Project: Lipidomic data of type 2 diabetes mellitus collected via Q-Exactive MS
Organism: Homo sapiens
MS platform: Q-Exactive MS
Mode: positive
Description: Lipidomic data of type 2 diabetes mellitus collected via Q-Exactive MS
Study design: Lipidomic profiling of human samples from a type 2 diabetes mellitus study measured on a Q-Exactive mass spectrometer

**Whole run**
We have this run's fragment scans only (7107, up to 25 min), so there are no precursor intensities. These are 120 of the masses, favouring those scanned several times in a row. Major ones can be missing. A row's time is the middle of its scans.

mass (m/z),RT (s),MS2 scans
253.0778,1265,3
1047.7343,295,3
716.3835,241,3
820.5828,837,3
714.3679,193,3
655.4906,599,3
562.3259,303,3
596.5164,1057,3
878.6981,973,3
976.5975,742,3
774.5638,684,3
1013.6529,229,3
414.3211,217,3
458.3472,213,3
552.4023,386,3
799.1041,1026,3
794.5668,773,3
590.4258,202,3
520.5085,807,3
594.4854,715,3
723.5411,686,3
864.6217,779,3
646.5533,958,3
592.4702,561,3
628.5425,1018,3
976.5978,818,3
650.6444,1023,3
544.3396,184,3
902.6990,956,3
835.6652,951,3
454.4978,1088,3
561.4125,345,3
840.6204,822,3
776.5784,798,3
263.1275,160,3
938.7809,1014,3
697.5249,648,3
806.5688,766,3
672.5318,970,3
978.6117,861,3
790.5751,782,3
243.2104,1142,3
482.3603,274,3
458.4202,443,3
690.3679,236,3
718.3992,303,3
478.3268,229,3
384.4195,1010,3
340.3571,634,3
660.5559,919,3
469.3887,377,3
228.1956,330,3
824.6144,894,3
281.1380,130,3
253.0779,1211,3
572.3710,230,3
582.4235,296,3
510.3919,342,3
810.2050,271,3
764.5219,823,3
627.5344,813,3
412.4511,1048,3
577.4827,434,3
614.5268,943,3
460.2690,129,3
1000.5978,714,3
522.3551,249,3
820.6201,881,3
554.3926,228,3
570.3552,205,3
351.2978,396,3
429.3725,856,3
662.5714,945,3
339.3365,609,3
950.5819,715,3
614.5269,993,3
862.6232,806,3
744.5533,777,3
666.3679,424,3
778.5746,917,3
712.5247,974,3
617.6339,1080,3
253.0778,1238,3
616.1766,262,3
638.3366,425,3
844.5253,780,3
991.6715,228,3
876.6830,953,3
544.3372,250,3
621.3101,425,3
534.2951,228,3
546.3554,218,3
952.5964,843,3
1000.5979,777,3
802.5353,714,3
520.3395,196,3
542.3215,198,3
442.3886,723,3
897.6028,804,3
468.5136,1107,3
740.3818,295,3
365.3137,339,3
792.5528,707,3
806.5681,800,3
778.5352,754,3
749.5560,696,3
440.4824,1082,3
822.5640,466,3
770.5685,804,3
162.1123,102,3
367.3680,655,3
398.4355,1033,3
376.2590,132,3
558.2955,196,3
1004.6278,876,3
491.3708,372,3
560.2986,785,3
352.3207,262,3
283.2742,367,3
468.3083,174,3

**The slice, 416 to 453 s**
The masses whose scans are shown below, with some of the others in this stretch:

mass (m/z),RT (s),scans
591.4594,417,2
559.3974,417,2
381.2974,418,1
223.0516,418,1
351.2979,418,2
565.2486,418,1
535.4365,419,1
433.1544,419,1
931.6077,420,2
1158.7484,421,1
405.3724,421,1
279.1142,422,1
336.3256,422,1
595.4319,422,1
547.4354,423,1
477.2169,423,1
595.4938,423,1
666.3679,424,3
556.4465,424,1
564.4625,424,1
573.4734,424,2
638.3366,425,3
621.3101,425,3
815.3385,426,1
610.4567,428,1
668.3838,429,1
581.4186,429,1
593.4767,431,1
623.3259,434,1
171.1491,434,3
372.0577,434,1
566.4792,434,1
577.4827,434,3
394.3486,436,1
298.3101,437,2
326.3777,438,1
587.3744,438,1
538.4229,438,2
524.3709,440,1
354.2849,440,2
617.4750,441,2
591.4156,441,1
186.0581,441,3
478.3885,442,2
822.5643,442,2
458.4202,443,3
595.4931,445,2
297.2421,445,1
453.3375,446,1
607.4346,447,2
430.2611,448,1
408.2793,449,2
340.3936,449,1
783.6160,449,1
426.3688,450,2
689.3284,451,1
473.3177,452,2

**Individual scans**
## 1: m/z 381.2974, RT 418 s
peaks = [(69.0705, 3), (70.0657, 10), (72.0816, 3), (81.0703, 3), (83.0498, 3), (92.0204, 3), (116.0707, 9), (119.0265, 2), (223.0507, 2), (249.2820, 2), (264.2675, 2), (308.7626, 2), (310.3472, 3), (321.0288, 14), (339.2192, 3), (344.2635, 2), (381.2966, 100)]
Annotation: Low-mass fragments fit 116.0707 C5H10NO2+, 83.0498 C5H7O+, 81.0703 C6H9+, 70.0657 C4H8N+, 69.0705 C5H9+. Formula: undetermined. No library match.

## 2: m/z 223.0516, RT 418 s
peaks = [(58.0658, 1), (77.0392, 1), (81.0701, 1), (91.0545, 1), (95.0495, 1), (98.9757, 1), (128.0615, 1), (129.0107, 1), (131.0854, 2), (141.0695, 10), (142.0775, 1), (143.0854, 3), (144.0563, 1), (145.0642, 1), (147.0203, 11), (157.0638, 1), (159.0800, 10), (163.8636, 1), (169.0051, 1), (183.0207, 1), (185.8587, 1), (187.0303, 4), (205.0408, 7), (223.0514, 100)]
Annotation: Ion formula probably C12H12ClO2+. The call may need more than this one scan. Confidence 0.71.
Annotated peaks:
m/z 77.0392 C6H5+
m/z 81.0701 C6H9+
m/z 91.0545 C7H7+
m/z 95.0495 C6H7O+
m/z 129.0107 C6H6ClO+
m/z 131.0854 C10H11+
m/z 141.0695 C11H9+
m/z 143.0854 C11H11+
m/z 145.0642 C10H9O+
m/z 147.0203 C6H8ClO2+
m/z 159.0800 C11H11O+
m/z 169.0051 C8H6ClO2+
m/z 183.0207 C9H8ClO2+
m/z 223.0514 C12H12ClO2+ precursor

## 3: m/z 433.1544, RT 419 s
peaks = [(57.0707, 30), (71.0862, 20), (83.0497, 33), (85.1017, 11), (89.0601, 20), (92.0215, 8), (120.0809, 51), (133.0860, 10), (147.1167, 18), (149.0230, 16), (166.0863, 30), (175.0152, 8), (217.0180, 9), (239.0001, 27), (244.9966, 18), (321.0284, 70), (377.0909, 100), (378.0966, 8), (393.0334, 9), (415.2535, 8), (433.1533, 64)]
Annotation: Low-mass fragments fit 147.1167 C11H15+, 133.0860 C6H13O3+, 120.0809 C8H10N+, 89.0601 C4H9O2+, 85.1017 C6H13+, 83.0497 C5H7O+, 71.0862 C5H11+. Formula: undetermined. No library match.

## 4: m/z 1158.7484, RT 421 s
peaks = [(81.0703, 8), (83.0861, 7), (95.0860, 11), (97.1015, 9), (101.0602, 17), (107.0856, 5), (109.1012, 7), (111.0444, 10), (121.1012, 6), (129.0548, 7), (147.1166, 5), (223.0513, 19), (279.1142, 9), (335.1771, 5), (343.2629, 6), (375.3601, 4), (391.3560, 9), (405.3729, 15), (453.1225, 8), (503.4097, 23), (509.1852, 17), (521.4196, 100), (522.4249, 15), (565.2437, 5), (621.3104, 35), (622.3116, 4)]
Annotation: Low-mass fragments fit 129.0548 C6H9O3+, 121.1012 C9H13+, 111.0444 C6H7O2+, 109.1012 C8H13+, 101.0602 C5H9O2+, 97.1015 C7H13+, 95.0860 C7H11+, 83.0861 C6H11+, 81.0703 C6H9+. Formula: undetermined. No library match.

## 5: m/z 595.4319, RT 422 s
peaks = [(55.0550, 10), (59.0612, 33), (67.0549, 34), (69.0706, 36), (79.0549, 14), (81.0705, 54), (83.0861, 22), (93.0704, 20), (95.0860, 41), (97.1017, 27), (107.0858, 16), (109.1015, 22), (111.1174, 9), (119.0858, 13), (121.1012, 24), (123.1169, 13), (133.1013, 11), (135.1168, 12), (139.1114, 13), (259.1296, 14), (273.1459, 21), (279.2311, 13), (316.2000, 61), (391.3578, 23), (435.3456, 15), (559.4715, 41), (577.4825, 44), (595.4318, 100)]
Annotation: Ion formula probably C36H60NaO5+. Confidence 0.56.
Annotated peaks:
m/z 55.0550 C4H7+
m/z 67.0549 C5H7+
m/z 69.0706 C5H9+
m/z 79.0549 C6H7+
m/z 81.0705 C6H9+
m/z 83.0861 C6H11+
m/z 93.0704 C7H9+
m/z 95.0860 C7H11+
m/z 97.1017 C7H13+
m/z 107.0858 C8H11+
m/z 109.1015 C8H13+
m/z 111.1174 C8H15+
m/z 119.0858 C9H11+
m/z 121.1012 C9H13+
m/z 123.1169 C9H15+
m/z 133.1013 C10H13+
m/z 135.1168 C10H15+
m/z 139.1114 C9H15O+
m/z 273.1459 C15H22NaO3+
m/z 279.2311 C16H32NaO2+
m/z 391.3578 C26H47O2+
m/z 435.3456 C25H48NaO4+
m/z 595.4318 C36H60NaO5+ precursor
Candidates for C36H60O5 [M+Na]+, with the chance of each:
CCCCCC=CCC=CCCCCCCCC(=O)OOC(=O)C(=O)CCCCCCC=CCC=CCCCCC (0.10)
CCCCCCCCCCCCCC=CC=CC(=O)OOC(=O)C1=C(C=CCCCCCCCCCCCCC)O1 (0.06)
CCC=CCC=CCC=CCCCCCCCC(=O)OOOC(=O)CCCCCCCC=CCC=CCCCCC (in silico) (0.03)
not listed (0.81)

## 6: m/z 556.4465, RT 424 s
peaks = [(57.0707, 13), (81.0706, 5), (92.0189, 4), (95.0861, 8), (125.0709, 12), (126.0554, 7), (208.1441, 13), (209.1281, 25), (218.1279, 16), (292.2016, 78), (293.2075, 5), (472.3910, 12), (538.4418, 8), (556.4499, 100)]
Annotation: Ion formula probably C34H58N3O3+. This ion alone may not settle the call.

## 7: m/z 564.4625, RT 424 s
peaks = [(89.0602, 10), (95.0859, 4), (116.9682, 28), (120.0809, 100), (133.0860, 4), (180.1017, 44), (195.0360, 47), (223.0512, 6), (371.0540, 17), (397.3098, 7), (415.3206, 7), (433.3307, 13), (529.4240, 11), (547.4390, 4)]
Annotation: Low-mass fragments fit 120.0809 C8H10N+, 89.0602 C4H9O2+. Formula: undetermined. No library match.

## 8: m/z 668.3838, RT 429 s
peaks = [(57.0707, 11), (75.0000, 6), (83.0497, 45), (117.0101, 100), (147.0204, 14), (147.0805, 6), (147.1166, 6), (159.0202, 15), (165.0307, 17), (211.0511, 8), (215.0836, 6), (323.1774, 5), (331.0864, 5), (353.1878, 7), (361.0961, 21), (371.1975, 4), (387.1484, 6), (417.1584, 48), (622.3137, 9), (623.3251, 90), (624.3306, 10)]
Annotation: Low-mass fragments fit 147.0805 C10H11O+, 83.0497 C5H7O+. Formula: undetermined. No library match.

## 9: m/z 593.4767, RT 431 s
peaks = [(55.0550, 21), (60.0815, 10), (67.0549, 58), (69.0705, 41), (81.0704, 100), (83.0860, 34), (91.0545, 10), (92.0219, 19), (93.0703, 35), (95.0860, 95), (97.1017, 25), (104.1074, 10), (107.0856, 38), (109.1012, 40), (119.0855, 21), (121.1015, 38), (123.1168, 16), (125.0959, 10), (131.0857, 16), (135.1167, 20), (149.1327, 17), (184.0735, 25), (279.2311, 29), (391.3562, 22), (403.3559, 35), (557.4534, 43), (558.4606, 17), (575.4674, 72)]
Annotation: Ion formula probably C36H65O6+. Confidence 0.76.
Annotated peaks:
m/z 55.0550 C4H7+
m/z 67.0549 C5H7+
m/z 69.0705 C5H9+
m/z 81.0704 C6H9+
m/z 83.0860 C6H11+
m/z 91.0545 C7H7+
m/z 93.0703 C7H9+
m/z 95.0860 C7H11+
m/z 97.1017 C7H13+
m/z 107.0856 C8H11+
m/z 109.1012 C8H13+
m/z 119.0855 C9H11+
m/z 121.1015 C9H13+
m/z 123.1168 C9H15+
m/z 125.0959 C8H13O+
m/z 131.0857 C10H11+
m/z 135.1167 C10H15+
m/z 149.1327 C11H17+
m/z 575.4674 C36H63O5+

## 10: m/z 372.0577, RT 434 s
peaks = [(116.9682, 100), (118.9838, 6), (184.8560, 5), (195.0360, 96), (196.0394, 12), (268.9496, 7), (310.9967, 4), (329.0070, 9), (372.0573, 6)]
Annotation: Formula candidates: C16H16FKN3O2S+, score 0.49. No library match.

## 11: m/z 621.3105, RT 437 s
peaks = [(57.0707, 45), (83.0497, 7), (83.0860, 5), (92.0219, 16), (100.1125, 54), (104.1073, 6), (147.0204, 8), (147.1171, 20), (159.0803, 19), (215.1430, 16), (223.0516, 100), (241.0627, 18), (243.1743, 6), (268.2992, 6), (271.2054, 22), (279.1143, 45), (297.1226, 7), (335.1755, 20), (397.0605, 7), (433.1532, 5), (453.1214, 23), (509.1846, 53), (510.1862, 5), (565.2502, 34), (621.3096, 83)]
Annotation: Ion C33H51O7P2+, likely [M+H]+ of C33H50O7P2; structure open. Confidence 0.97. Class: Benzene and substituted derivatives.
Annotated peaks:
m/z 57.0707 C4H9+
m/z 83.0497 C5H7O+
m/z 83.0860 C6H11+
m/z 147.0204 C5H8O3P+
m/z 147.1171 C11H15+
m/z 159.0803 C11H11O+
m/z 215.1430 C15H19O+
m/z 223.0516 C11H12O3P+
m/z 241.0627 C11H14O4P+
m/z 243.1743 C17H23O+
m/z 271.2054 C19H27O+
m/z 279.1143 C15H20O3P+
m/z 335.1755 C12H33O6P2+
m/z 397.0605 C17H19O7P2+
m/z 565.2502 C29H43O7P2+
m/z 621.3096 C33H51O7P2+ precursor
Candidates for C33H50O7P2 [M+H]+, with the chance of each:
CC(C)(C)c1ccc(OP2OCC3(CO2)COP(=O)(Oc2ccc(C(C)(C)C)cc2C(C)(C)C)OC3)c(C(C)(C)C)c1 (0.24)
not listed (0.76)

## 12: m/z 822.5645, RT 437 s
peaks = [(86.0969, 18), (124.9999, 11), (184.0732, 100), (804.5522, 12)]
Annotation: Ion C46H81NO9P+, likely [M+H]+ of C46H80NO9P; structure open. Confidence 0.91. Class: Glycerophospholipids.
Annotated peaks:
m/z 86.0969 C5H12N+
m/z 124.9999 C2H6O4P+
m/z 184.0732 C5H15NO4P+

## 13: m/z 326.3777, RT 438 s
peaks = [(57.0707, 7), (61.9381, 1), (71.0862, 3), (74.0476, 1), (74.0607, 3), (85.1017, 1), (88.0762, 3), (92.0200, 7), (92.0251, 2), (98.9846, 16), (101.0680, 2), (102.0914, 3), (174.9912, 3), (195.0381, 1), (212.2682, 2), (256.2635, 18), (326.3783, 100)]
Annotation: The ion is C22H48N+. A better scan would help confirm this.

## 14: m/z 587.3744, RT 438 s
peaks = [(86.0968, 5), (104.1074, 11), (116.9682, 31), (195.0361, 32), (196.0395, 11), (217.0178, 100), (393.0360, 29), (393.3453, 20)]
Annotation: Low-mass fragments fit 104.1074 C5H14NO+, 86.0968 C5H12N+. Formula: undetermined. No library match.

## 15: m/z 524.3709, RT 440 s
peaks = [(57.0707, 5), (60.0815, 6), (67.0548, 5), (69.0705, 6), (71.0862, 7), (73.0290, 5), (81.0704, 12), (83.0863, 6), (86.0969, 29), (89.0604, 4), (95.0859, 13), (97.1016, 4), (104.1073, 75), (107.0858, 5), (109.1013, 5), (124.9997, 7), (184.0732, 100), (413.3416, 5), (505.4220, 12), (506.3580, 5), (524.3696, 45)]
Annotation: lysophosphatidylcholine; LPC 18:0; C26H54NO7P; [M+H]+.
Annotated peaks:
m/z 57.0707 C4H9+
m/z 60.0815 C3H10N+
m/z 67.0548 C5H7+
m/z 69.0705 C5H9+
m/z 71.0862 C5H11+
m/z 73.0290 C3H5O2+
m/z 81.0704 C6H9+
m/z 83.0863 C6H11+
m/z 86.0969 C5H12N+
m/z 95.0859 C7H11+
m/z 97.1016 C7H13+
m/z 104.1073 C5H14NO+
m/z 107.0858 C8H11+
m/z 109.1013 C8H13+
m/z 124.9997 C2H6O4P+
m/z 184.0732 C5H15NO4P+
m/z 524.3696 C26H55NO7P+ precursor

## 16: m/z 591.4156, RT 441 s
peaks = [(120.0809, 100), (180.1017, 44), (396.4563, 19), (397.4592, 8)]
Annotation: Ion C37H55N2O4+, likely [M+H]+ of C37H54N2O4; structure open. Confidence 0.93. Class: Carboxylic acids and derivatives.
Annotated peaks:
m/z 120.0809 C8H10N+
m/z 180.1017 C10H14NO2+
Candidates for C37H54N2O4 [M+H]+, with the chance of each:
CCCCCCCCC=CCCCCCCCC(=O)NC(Cc1ccccc1)C(=O)NC(Cc1ccccc1)C(=O)OC (in silico) (0.17)
not listed (0.83)

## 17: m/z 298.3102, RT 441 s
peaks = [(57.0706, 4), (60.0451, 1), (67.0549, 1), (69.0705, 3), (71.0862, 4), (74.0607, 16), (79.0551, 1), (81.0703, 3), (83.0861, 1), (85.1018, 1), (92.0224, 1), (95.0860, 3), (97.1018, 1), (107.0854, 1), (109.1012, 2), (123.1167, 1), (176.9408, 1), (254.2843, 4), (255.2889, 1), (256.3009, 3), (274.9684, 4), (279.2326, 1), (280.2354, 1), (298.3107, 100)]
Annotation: The ion is C19H40NO+. Confidence 1.00.
Annotated peaks:
m/z 57.0706 C4H9+
m/z 60.0451 C2H6NO+
m/z 67.0549 C5H7+
m/z 69.0705 C5H9+
m/z 71.0862 C5H11+
m/z 74.0607 C3H8NO+
m/z 79.0551 C6H7+
m/z 81.0703 C6H9+
m/z 83.0861 C6H11+
m/z 85.1018 C6H13+
m/z 95.0860 C7H11+
m/z 97.1018 C7H13+
m/z 107.0854 C8H11+
m/z 109.1012 C8H13+
m/z 123.1167 C9H15+
m/z 254.2843 C17H36N+
m/z 256.3009 C17H38N+
m/z 298.3107 C19H40NO+ precursor

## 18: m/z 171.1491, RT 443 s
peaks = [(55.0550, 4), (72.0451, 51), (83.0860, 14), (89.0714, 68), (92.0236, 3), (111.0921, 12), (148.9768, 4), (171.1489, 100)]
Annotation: Ion C9H19N2O+, likely [M+H]+ of C9H18N2O; structure open. Confidence 0.92.
Annotated peaks:
m/z 55.0550 C4H7+
m/z 72.0451 C3H6NO+
m/z 83.0860 C6H11+
m/z 89.0714 C3H9N2O+
m/z 111.0921 C6H11N2+
m/z 171.1489 C9H19N2O+ precursor
Candidates for C9H18N2O [M+H]+, with the chance of each:
3-Cyclohexyl-1,1-dimethylurea, CN(C)C(=O)NC1CCCCC1 (0.28)
not listed (0.72)

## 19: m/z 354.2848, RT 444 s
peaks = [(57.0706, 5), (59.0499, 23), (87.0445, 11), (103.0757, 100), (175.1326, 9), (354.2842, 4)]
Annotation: Ion C17H40NO6+, likely [M+NH4]+ of C17H36O6; structure open. Confidence 0.94. Class: Organooxygen compounds.
Annotated peaks:
m/z 57.0706 C4H9+
m/z 59.0499 C3H7O+
m/z 87.0445 C4H7O2+
m/z 103.0757 C5H11O2+
m/z 175.1326 C9H19O3+
m/z 354.2842 C17H40NO6+ precursor
Candidates for C17H36O6 [M+NH4]+, with the chance of each:
CCCCOCCOCCOCOCCOCCOCCCC (0.42)
not listed (0.58)

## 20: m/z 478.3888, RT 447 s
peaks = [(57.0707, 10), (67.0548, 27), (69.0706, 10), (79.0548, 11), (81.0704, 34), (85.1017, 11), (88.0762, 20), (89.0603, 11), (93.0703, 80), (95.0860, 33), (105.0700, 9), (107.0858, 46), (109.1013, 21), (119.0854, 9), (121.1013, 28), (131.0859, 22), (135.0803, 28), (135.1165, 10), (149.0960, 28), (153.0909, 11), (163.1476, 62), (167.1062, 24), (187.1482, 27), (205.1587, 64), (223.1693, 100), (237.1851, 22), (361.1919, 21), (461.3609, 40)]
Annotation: Ion formula probably C29H52NO4+. Confidence 0.52.
Annotated peaks:
m/z 57.0707 C4H9+
m/z 67.0548 C5H7+
m/z 69.0706 C5H9+
m/z 79.0548 C6H7+
m/z 81.0704 C6H9+
m/z 85.1017 C6H13+
m/z 93.0703 C7H9+
m/z 95.0860 C7H11+
m/z 105.0700 C8H9+
m/z 107.0858 C8H11+
m/z 109.1013 C8H13+
m/z 119.0854 C9H11+
m/z 121.1013 C9H13+
m/z 131.0859 C10H11+
m/z 135.0803 C9H11O+
m/z 135.1165 C10H15+
m/z 149.0960 C10H13O+
m/z 153.0909 C9H13O2+
m/z 163.1476 C12H19+
m/z 167.1062 C10H15O2+
m/z 187.1482 C14H19+
m/z 205.1587 C14H21O+
m/z 223.1693 C14H23O2+
m/z 237.1851 C15H25O2+

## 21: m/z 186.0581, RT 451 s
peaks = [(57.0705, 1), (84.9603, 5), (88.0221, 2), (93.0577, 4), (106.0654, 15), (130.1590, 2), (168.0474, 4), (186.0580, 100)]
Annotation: Ion formula probably C8H12NO2S+. Confidence 0.62.
Annotated peaks:
m/z 57.0705 C4H9+
m/z 88.0221 C3H6NS+
m/z 93.0577 C6H7N+•
m/z 106.0654 C7H8N+
m/z 168.0474 C8H10NOS+
m/z 186.0580 C8H12NO2S+ precursor

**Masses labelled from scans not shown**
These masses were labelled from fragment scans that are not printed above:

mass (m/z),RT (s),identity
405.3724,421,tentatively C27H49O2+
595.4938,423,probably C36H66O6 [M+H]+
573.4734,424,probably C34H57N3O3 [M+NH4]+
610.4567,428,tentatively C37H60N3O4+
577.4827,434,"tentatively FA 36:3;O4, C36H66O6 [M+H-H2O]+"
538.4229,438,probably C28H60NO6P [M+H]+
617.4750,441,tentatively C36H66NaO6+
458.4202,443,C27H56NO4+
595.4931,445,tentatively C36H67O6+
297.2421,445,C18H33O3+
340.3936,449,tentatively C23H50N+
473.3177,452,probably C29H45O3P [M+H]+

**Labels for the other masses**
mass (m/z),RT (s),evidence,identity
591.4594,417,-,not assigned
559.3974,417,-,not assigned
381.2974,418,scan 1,not assigned
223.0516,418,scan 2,tentatively C12H12ClO2+
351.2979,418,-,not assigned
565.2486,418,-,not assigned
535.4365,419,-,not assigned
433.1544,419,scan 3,not assigned
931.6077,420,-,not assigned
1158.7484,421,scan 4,not assigned
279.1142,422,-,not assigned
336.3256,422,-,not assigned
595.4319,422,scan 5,tentatively C36H60NaO5+
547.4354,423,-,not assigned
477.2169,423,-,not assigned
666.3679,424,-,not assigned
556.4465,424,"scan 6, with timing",probably [M+H]+ of the molecule that gives 573.4734 (C34H57N3O3)
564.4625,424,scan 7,not assigned
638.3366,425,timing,probably [M+NH4]+ of the molecule that gives 621.3101 (C33H50O7P2)
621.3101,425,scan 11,probably C33H50O7P2 [M+H]+
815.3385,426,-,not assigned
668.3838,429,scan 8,not assigned
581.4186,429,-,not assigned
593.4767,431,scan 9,tentatively C36H65O6+
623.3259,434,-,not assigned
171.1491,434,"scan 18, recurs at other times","probably C9H18N2O [M+H]+ (perhaps background, or a peak's tail)"
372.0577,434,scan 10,not assigned
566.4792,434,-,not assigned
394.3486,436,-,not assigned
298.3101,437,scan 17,C19H40NO+
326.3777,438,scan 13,probably C22H48N+
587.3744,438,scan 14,not assigned
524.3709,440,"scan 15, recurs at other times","LPC 18:0, C26H54NO7P [M+H]+ (perhaps background, or a peak's tail)"
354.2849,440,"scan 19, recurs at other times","probably C17H36O6 [M+NH4]+ (perhaps background, or a peak's tail)"
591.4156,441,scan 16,probably C37H54N2O4 [M+H]+
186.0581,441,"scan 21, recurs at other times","tentatively C8H12NO2S+ (perhaps background, or a peak's tail)"
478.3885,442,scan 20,tentatively C29H52NO4+
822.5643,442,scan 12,probably C46H80NO9P [M+H]+
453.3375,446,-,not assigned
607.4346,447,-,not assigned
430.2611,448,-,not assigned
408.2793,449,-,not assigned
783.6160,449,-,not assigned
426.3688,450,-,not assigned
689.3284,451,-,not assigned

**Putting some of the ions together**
- At 424 s, 2 masses probably come from one molecule, C34H57N3O3: 573.4734 [M+NH4]+ and 556.4465 [M+H]+.
- At 425 s, 2 masses probably come from one molecule, C33H50O7P2: 621.3101 [M+H]+ and 638.3366 [M+NH4]+.